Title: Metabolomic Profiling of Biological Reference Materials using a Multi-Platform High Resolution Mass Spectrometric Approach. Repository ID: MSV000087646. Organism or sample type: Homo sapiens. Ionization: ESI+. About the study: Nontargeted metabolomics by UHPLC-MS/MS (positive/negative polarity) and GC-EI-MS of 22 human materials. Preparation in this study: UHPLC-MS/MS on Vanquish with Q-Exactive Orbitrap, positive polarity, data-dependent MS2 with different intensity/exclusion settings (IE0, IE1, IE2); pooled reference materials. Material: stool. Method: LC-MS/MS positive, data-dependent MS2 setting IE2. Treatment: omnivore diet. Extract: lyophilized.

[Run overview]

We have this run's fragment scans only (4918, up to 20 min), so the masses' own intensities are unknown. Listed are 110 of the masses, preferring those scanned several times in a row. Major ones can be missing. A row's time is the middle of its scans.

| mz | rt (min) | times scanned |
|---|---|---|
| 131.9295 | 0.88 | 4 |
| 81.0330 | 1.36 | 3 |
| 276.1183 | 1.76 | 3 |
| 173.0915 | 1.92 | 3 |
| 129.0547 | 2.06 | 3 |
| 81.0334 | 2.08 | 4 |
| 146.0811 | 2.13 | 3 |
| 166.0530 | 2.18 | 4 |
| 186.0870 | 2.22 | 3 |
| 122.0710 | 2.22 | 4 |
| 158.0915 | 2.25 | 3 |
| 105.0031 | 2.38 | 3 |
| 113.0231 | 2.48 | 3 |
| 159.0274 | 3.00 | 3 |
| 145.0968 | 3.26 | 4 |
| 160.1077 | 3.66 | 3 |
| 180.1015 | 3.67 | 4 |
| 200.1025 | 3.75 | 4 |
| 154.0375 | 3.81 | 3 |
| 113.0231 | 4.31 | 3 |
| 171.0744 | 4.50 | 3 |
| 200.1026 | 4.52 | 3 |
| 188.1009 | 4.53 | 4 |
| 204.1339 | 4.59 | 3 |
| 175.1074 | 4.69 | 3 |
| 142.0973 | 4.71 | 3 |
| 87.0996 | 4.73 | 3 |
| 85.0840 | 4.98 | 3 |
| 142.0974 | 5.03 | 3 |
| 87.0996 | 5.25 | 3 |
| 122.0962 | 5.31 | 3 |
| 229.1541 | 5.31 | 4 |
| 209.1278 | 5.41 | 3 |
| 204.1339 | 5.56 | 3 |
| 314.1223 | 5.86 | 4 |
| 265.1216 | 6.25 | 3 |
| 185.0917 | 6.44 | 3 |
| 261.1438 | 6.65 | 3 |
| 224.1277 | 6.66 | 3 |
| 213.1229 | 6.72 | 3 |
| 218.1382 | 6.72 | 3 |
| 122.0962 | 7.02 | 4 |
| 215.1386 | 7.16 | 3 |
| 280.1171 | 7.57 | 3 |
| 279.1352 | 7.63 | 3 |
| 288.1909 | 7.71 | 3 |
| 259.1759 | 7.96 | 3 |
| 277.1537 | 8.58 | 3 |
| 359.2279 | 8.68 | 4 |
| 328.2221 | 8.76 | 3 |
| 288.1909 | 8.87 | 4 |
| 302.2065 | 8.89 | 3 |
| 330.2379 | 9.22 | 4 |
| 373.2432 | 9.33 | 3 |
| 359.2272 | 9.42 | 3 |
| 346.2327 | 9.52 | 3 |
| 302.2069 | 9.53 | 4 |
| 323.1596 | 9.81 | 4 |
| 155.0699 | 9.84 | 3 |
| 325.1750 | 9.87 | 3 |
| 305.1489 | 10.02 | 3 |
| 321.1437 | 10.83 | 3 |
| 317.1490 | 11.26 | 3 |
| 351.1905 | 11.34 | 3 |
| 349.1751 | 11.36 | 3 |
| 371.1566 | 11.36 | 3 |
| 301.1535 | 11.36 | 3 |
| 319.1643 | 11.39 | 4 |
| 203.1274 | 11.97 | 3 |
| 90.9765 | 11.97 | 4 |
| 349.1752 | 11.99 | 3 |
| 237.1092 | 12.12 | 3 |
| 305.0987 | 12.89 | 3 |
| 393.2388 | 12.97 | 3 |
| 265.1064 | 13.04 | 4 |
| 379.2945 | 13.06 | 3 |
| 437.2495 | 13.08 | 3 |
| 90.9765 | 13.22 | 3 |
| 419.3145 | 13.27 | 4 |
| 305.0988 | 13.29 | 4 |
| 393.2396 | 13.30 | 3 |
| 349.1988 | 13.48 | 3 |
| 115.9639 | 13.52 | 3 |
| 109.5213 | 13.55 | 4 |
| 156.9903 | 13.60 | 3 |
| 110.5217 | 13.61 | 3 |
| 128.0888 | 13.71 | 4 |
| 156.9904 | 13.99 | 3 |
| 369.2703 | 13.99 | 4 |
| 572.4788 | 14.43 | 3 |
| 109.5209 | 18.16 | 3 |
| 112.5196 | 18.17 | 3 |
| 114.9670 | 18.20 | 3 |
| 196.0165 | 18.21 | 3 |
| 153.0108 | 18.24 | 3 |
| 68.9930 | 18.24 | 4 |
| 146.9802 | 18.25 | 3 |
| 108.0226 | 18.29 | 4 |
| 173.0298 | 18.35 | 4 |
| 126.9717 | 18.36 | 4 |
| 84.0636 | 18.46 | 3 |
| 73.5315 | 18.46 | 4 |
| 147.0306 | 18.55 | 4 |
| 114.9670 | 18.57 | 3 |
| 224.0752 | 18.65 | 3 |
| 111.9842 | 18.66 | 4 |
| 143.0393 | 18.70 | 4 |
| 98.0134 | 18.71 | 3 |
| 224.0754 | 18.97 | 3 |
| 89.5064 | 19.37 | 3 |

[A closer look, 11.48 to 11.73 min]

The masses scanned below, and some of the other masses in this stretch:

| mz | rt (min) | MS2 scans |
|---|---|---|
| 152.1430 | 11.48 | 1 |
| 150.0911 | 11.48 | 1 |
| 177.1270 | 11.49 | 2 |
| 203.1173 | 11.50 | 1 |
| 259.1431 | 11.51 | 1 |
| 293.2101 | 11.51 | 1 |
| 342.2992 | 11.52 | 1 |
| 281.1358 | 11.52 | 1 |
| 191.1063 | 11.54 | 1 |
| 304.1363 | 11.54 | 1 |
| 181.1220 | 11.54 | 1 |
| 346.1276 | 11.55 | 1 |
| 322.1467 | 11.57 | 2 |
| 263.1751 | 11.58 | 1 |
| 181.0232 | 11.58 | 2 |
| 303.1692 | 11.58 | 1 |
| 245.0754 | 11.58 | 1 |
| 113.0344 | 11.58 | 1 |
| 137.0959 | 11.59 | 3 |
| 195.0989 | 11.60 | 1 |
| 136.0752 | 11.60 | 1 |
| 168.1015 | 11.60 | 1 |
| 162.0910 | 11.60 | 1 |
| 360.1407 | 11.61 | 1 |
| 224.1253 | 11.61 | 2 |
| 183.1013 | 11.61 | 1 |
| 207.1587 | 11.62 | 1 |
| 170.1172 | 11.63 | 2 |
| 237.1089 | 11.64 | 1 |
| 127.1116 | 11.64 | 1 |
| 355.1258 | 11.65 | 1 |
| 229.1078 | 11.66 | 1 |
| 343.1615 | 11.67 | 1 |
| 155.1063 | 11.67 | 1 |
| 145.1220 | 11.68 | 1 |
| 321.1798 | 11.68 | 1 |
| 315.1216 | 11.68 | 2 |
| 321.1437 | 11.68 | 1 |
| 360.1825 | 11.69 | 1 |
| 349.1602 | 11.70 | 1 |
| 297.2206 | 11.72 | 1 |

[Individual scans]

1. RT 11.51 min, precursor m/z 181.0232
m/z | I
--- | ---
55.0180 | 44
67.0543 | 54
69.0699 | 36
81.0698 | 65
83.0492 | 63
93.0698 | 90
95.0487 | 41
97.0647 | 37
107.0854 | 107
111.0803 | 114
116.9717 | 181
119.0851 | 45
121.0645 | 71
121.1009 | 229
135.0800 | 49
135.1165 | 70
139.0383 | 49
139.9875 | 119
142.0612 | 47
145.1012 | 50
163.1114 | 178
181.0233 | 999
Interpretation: Small ions: 55.0180 C3H3O+.

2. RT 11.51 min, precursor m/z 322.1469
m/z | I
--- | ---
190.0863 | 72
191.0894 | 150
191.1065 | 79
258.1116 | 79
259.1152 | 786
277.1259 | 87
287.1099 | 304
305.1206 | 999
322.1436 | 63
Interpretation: Losses from the precursor: NH3 to 305.1206, H2O + NH3 to 287.1099. Candidate ion formulas, none certain: C17H24NO3S+ 0.89. Under C17H24NO3S+: assigned ions: 305.1206 C17H21O3S+, 287.1099 C17H19O2S+, 277.1259 C16H21O2S+, 259.1152 C16H19OS+, 258.1116 C15H16NO3+, 191.1065 C12H15O2+, 191.0894 C12H15S+, 190.0863 C11H12NO2+.

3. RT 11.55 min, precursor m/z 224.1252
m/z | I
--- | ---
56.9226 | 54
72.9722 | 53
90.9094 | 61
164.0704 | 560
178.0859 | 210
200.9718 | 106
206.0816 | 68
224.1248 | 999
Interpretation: Ion formula probably C10H19NNaO3+. This ion alone may not settle the call.

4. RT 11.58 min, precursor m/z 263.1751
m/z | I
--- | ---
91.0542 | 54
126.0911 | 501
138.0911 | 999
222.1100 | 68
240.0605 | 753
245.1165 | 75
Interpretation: Small ions: 138.0911 C8H12NO+, 126.0911 C7H12NO+, 91.0542 C7H7+.

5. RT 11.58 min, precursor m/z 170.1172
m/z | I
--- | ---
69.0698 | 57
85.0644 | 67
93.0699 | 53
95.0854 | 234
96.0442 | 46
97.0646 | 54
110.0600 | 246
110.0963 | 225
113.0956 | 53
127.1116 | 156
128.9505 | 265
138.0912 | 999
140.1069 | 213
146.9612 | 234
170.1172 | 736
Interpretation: Ion C9H16NO2+, likely [M+H]+ of C9H15NO2; structure open.
Fragment ions:
- 170.1172: C9H16NO2+ (precursor)
- 140.1069: C8H14NO+ loss of CH2O
- 138.0912: C8H12NO+ loss of CH4O
- 127.1116: C8H15O+ loss of HNCO
- 113.0956: C7H13O+ loss of C2H3NO
- 110.0963: C7H12N+ loss of C2H4O2
- 110.0600: C6H8NO+ loss of C3H8O
- 97.0646: C6H9O+ loss of C3H7NO
- 96.0442: C5H6NO+ loss of C4H10O
- 95.0854: C7H11+ loss of C2H5NO2
- 93.0699: C7H9+ loss of C2H7NO2
- 85.0644: C5H9O+ loss of C4H7NO
- 69.0698: C5H9+ loss of C4H7NO2

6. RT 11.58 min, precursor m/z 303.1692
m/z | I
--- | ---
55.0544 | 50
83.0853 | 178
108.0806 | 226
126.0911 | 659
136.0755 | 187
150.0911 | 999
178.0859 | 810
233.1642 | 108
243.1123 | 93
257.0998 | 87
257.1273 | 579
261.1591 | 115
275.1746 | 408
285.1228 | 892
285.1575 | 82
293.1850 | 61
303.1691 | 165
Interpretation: Ion formula C17H23N2O3+; adduct and structure open. A better scan would help confirm this.
Fragment ions:
- 303.1691: C17H23N2O3+ (precursor)
- 275.1746: C16H23N2O2+ loss of CO
- 261.1591: C15H21N2O2+ loss of C2H2O
- 257.1273: C15H17N2O2+ loss of C2H6O
- 243.1123: C14H15N2O2+ loss of C3H8O
- 233.1642: C14H21N2O+ loss of C3H2O2
- 178.0859: C10H12NO2+ loss of C7H11NO
- 150.0911: C9H12NO+ loss of C8H11NO2
- 136.0755: C8H10NO+ loss of C9H13NO2
- 126.0911: C7H12NO+ loss of C10H11NO2
- 108.0806: C7H10N+ loss of C10H13NO3
- 83.0853: C6H11+
- 55.0544: C4H7+

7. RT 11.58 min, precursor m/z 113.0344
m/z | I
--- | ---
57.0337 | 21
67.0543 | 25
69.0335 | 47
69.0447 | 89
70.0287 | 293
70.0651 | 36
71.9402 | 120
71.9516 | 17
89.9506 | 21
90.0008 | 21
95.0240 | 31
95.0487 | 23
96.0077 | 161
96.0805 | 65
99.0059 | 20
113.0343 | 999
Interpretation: [M+H]+ of C4H4N2O2; best candidate, uncertain: Uracil, O=c1cc[nH]c(=O)[nH]1.
Chance of each structure for C4H4N2O2 [M+H]+:
- 63% Uracil, O=c1cc[nH]c(=O)[nH]1
- 37% other
Fragment ions:
- 113.0343: C4H5N2O2+ (precursor)
- 96.0077: C4H2NO2+ loss of NH3
- 95.0240: C4H3N2O+ loss of H2O
- 70.0287: C3H4NO+ loss of HNCO
- 69.0447: C3H5N2+ loss of CO2
- 57.0337: C3H5O+ loss of CN2O

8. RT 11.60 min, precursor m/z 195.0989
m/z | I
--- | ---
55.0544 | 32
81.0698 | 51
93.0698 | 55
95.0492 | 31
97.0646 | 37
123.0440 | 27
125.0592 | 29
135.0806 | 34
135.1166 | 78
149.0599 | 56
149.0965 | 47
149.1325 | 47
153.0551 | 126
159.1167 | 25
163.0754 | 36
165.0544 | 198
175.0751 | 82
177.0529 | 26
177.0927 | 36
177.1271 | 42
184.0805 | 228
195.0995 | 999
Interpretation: Ion formula probably C9H16NaO3+. This ion alone may not settle the call.

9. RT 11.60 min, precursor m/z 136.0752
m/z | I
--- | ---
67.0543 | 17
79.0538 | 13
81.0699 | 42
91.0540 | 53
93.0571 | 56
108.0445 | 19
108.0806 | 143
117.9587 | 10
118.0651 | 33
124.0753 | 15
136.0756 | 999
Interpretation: Ion formula C8H10NO+; adduct and structure open. May be an in-source fragment.
Fragment ions:
- 136.0756: C8H10NO+ (precursor)
- 118.0651: C8H8N+ loss of H2O
- 108.0806: C7H10N+ loss of CO
- 108.0445: C6H6NO+ loss of C2H4
- 93.0571: C6H7N+•
- 91.0540: C7H7+ loss of CH3NO
- 81.0699: C6H9+ loss of C2HNO
- 79.0538: C6H7+ loss of C2H3NO
- 67.0543: C5H7+ loss of C3H3NO

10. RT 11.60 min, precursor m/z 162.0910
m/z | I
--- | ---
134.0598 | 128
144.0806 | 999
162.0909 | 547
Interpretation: Ion C10H12NO+, likely [M+H]+ of C10H11NO; structure open.
Chance of each structure for C10H11NO [M+H]+:
- 16% Indole-3-ethanol, OCCc1c[nH]c2ccccc12
- 4% 6-methyl-2,3-dihydro-1H-quinolin-4-one, Cc1ccc2c(c1)C(=O)CCN2
- 80% other
Fragment ions:
- 162.0909: C10H12NO+ (precursor)
- 144.0806: C10H10N+ loss of H2O
- 134.0598: C8H8NO+ loss of C2H4

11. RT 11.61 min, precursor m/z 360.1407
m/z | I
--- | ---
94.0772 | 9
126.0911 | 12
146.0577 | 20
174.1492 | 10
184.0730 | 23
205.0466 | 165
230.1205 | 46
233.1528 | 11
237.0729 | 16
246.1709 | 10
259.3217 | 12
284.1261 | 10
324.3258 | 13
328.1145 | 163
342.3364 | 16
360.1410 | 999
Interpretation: Ion formula probably C17H23NNaO6+.
Fragment ions:
- 360.1410: C17H23NNaO6+ (precursor)
- 328.1145: C16H19NNaO5+ loss of CH4O
- 284.1261: C15H19NNaO3+ loss of C2H4O3
- 237.0729: C10H14NaO5+ loss of C7H9NO
- 233.1528: C15H21O2+ loss of C2H2NNaO4
- 205.0466: C9H10NaO4+ loss of C8H13NO2
- 174.1492: C9H20NO2+ loss of C8H3NaO4
- 146.0577: C7H9NNaO+
- 126.0911: C7H12NO+

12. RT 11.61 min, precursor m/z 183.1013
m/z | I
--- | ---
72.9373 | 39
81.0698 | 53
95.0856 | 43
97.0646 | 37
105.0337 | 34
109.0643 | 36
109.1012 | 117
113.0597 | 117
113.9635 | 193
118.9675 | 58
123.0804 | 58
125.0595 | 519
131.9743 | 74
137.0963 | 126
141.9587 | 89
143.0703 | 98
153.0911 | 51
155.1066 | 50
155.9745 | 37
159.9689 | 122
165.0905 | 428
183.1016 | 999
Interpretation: Ion C10H15O3+, likely [M+H]+ of C10H14O3; structure open.
Fragment ions:
- 183.1016: C10H15O3+ (precursor)
- 165.0905: C10H13O2+ loss of H2O
- 155.1066: C9H15O2+ loss of CO
- 153.0911: C9H13O2+ loss of CH2O
- 143.0703: C7H11O3+ loss of C3H4
- 137.0963: C9H13O+ loss of CH2O2
- 125.0595: C7H9O2+ loss of C3H6O
- 123.0804: C8H11O+ loss of C2H4O2
- 113.0597: C6H9O2+ loss of C4H6O
- 109.1012: C8H13+ loss of C2H2O3
- 109.0643: C7H9O+ loss of C3H6O2
- 105.0337: C7H5O+
- 97.0646: C6H9O+ loss of C4H6O2
- 95.0856: C7H11+ loss of C3H4O3
- 81.0698: C6H9+ loss of C4H6O3

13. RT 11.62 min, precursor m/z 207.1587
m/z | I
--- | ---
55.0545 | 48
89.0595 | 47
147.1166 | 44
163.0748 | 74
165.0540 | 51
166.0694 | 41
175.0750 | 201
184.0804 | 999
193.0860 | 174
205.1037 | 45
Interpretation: Ion formula probably C10H23O4+. This spectrum alone may not be enough to confirm it. Much of the strong signal is not assigned to this ion.

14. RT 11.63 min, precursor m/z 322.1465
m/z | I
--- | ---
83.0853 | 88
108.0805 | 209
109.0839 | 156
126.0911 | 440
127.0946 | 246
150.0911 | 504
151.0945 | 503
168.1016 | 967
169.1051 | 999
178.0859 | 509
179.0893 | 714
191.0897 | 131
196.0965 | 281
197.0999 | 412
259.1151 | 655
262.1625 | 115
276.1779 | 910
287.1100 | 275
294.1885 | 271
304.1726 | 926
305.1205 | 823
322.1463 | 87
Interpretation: Losses from the precursor: NH3 to 305.1205, H2O + NH3 to 287.1100. Small ions: 150.0911 C9H12NO+, 126.0911 C7H12NO+, 108.0805 C7H10N+, 83.0853 C6H11+.

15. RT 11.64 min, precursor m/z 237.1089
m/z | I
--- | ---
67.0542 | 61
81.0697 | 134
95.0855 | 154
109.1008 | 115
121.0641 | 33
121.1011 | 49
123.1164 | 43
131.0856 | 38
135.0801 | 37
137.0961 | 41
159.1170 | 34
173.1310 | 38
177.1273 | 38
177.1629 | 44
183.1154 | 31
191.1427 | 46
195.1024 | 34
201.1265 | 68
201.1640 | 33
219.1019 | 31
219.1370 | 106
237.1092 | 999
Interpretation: Small ions: 137.0961 C9H13O+, 123.1164 C9H15+, 121.1011 C9H13+, 109.1008 C8H13+, 95.0855 C7H11+, 81.0697 C6H9+, 67.0542 C5H7+.

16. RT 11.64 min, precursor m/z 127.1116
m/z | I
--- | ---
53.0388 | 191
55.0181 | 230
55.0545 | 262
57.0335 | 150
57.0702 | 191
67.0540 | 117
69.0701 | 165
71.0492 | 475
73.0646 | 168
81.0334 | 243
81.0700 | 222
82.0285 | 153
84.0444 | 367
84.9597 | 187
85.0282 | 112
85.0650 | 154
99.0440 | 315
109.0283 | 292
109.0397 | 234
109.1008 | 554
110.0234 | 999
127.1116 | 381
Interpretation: Ion C8H15O+, likely [M+H]+ of C8H14O; structure open.

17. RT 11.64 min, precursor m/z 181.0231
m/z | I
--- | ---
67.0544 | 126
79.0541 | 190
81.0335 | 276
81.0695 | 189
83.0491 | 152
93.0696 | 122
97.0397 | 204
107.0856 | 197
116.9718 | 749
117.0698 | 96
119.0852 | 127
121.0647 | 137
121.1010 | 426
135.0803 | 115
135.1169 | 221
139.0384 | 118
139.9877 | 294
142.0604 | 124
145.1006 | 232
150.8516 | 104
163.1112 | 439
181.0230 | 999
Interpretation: Small ions: 97.0397 C4H5N2O+, 81.0335 C5H5O+.

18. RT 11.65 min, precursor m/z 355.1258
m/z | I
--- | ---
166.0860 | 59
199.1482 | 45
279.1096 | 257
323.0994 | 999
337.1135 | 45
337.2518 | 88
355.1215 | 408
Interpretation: Ion formula probably C17H20N2NaO5+.
Fragment ions:
- 323.0994: C16H16N2NaO4+ loss of CH4O
- 279.1096: C15H16N2NaO2+ loss of C2H4O3
- 199.1482: C15H19+ loss of C2HN2NaO5
- 166.0860: C9H12NO2+ loss of C8H8NNaO3

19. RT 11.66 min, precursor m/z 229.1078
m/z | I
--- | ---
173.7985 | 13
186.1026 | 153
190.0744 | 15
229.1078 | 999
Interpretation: Ion C12H13N4O+, likely [M+H]+ of C12H12N4O; structure open.
Fragment ions:
- 229.1078: C12H13N4O+ (precursor)
- 186.1026: C11H12N3+ loss of HNCO

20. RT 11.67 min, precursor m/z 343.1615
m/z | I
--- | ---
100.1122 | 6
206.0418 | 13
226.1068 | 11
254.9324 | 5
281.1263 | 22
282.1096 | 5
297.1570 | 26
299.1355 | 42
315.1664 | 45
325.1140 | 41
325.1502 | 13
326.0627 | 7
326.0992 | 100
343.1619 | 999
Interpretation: Ion formula C17H24N2NaO4+; adduct and structure open. This ion alone may not settle the call.
Fragment ions:
- 343.1619: C17H24N2NaO4+ (precursor)
- 315.1664: C16H24N2NaO3+ loss of CO
- 299.1355: C15H20N2NaO3+ loss of C2H4O
- 297.1570: C16H22N2NaO2+ loss of CH2O2
- 282.1096: C15H17NNaO3+ loss of C2H7NO
- 281.1263: C15H18N2NaO2+ loss of C2H6O2
- 226.1068: C11H16NO4+ loss of C6H8NNa
- 206.0418: C8H9NNaO4+ loss of C9H15N
- 100.1122: C6H14N+

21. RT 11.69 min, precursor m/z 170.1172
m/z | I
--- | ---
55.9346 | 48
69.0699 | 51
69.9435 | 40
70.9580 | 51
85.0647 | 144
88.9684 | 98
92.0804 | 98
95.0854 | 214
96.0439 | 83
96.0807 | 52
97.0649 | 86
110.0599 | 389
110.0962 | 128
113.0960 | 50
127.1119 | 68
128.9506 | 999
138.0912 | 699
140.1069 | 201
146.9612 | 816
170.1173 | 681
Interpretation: Ion C9H16NO2+, likely [M+H]+ of C9H15NO2; structure open.

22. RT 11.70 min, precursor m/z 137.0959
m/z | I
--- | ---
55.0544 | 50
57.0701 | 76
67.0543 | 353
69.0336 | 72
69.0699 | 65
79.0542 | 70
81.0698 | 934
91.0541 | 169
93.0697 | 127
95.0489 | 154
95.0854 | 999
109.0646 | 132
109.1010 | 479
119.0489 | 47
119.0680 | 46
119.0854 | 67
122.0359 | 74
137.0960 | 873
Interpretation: Ion formula C9H13O+; adduct and structure open.
Fragment ions:
- 137.0960: C9H13O+ (precursor)
- 119.0854: C9H11+ loss of H2O
- 109.1010: C8H13+ loss of CO
- 109.0646: C7H9O+ loss of C2H4
- 95.0854: C7H11+ loss of C2H2O
- 95.0489: C6H7O+ loss of C3H6
- 93.0697: C7H9+ loss of C2H4O
- 91.0541: C7H7+ loss of C2H6O
- 81.0698: C6H9+ loss of C3H4O
- 79.0542: C6H7+ loss of C3H6O
- 69.0699: C5H9+ loss of C4H4O
- 69.0336: C4H5O+ loss of C5H8
- 67.0543: C5H7+ loss of C4H6O
- 57.0701: C4H9+ loss of C5H4O
- 55.0544: C4H7+ loss of C5H6O

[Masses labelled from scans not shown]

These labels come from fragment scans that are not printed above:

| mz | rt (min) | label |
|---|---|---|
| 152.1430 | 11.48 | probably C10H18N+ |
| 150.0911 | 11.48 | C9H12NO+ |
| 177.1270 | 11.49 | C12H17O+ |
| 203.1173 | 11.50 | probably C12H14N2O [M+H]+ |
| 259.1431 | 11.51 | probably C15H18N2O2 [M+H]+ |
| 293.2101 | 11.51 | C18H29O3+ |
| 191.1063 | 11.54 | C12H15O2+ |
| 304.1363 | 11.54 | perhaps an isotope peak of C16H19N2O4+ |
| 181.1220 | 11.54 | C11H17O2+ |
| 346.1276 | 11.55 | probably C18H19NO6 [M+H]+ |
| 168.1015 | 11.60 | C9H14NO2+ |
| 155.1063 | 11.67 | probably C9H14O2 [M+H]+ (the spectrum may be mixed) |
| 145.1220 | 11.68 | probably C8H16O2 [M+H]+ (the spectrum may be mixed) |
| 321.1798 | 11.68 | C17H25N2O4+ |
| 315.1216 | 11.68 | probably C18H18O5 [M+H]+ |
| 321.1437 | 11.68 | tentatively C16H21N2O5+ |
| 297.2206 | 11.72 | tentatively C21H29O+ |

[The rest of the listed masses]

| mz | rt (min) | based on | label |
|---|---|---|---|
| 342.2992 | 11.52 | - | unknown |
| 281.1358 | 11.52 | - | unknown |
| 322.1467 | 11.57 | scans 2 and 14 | unknown |
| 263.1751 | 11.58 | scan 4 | unknown |
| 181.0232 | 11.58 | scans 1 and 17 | unknown |
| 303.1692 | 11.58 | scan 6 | probably C17H23N2O3+ |
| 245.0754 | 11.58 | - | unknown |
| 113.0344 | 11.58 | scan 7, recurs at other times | tentatively Uracil, C4H4N2O2 [M+H]+ (perhaps background, or a peak's tail) |
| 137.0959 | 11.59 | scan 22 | C9H13O+ |
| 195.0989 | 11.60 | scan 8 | tentatively C9H16NaO3+ |
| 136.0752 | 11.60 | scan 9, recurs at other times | C8H10NO+ (perhaps background, or a peak's tail) |
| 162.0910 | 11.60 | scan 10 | probably C10H11NO [M+H]+ |
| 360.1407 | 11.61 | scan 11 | tentatively C17H23NNaO6+ |
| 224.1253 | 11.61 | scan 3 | tentatively C10H19NNaO3+ |
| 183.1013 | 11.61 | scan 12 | probably C10H14O3 [M+H]+ |
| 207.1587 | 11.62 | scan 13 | tentatively C10H23O4+ (the spectrum may be mixed) |
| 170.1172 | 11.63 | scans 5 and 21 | probably C9H15NO2 [M+H]+ |
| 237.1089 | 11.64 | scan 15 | unknown |
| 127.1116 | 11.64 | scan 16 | probably C8H14O [M+H]+ |
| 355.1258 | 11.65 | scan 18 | tentatively C17H20N2NaO5+ |
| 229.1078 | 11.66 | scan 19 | probably C12H12N4O [M+H]+ |
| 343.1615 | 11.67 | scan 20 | probably C17H24N2NaO4+ |
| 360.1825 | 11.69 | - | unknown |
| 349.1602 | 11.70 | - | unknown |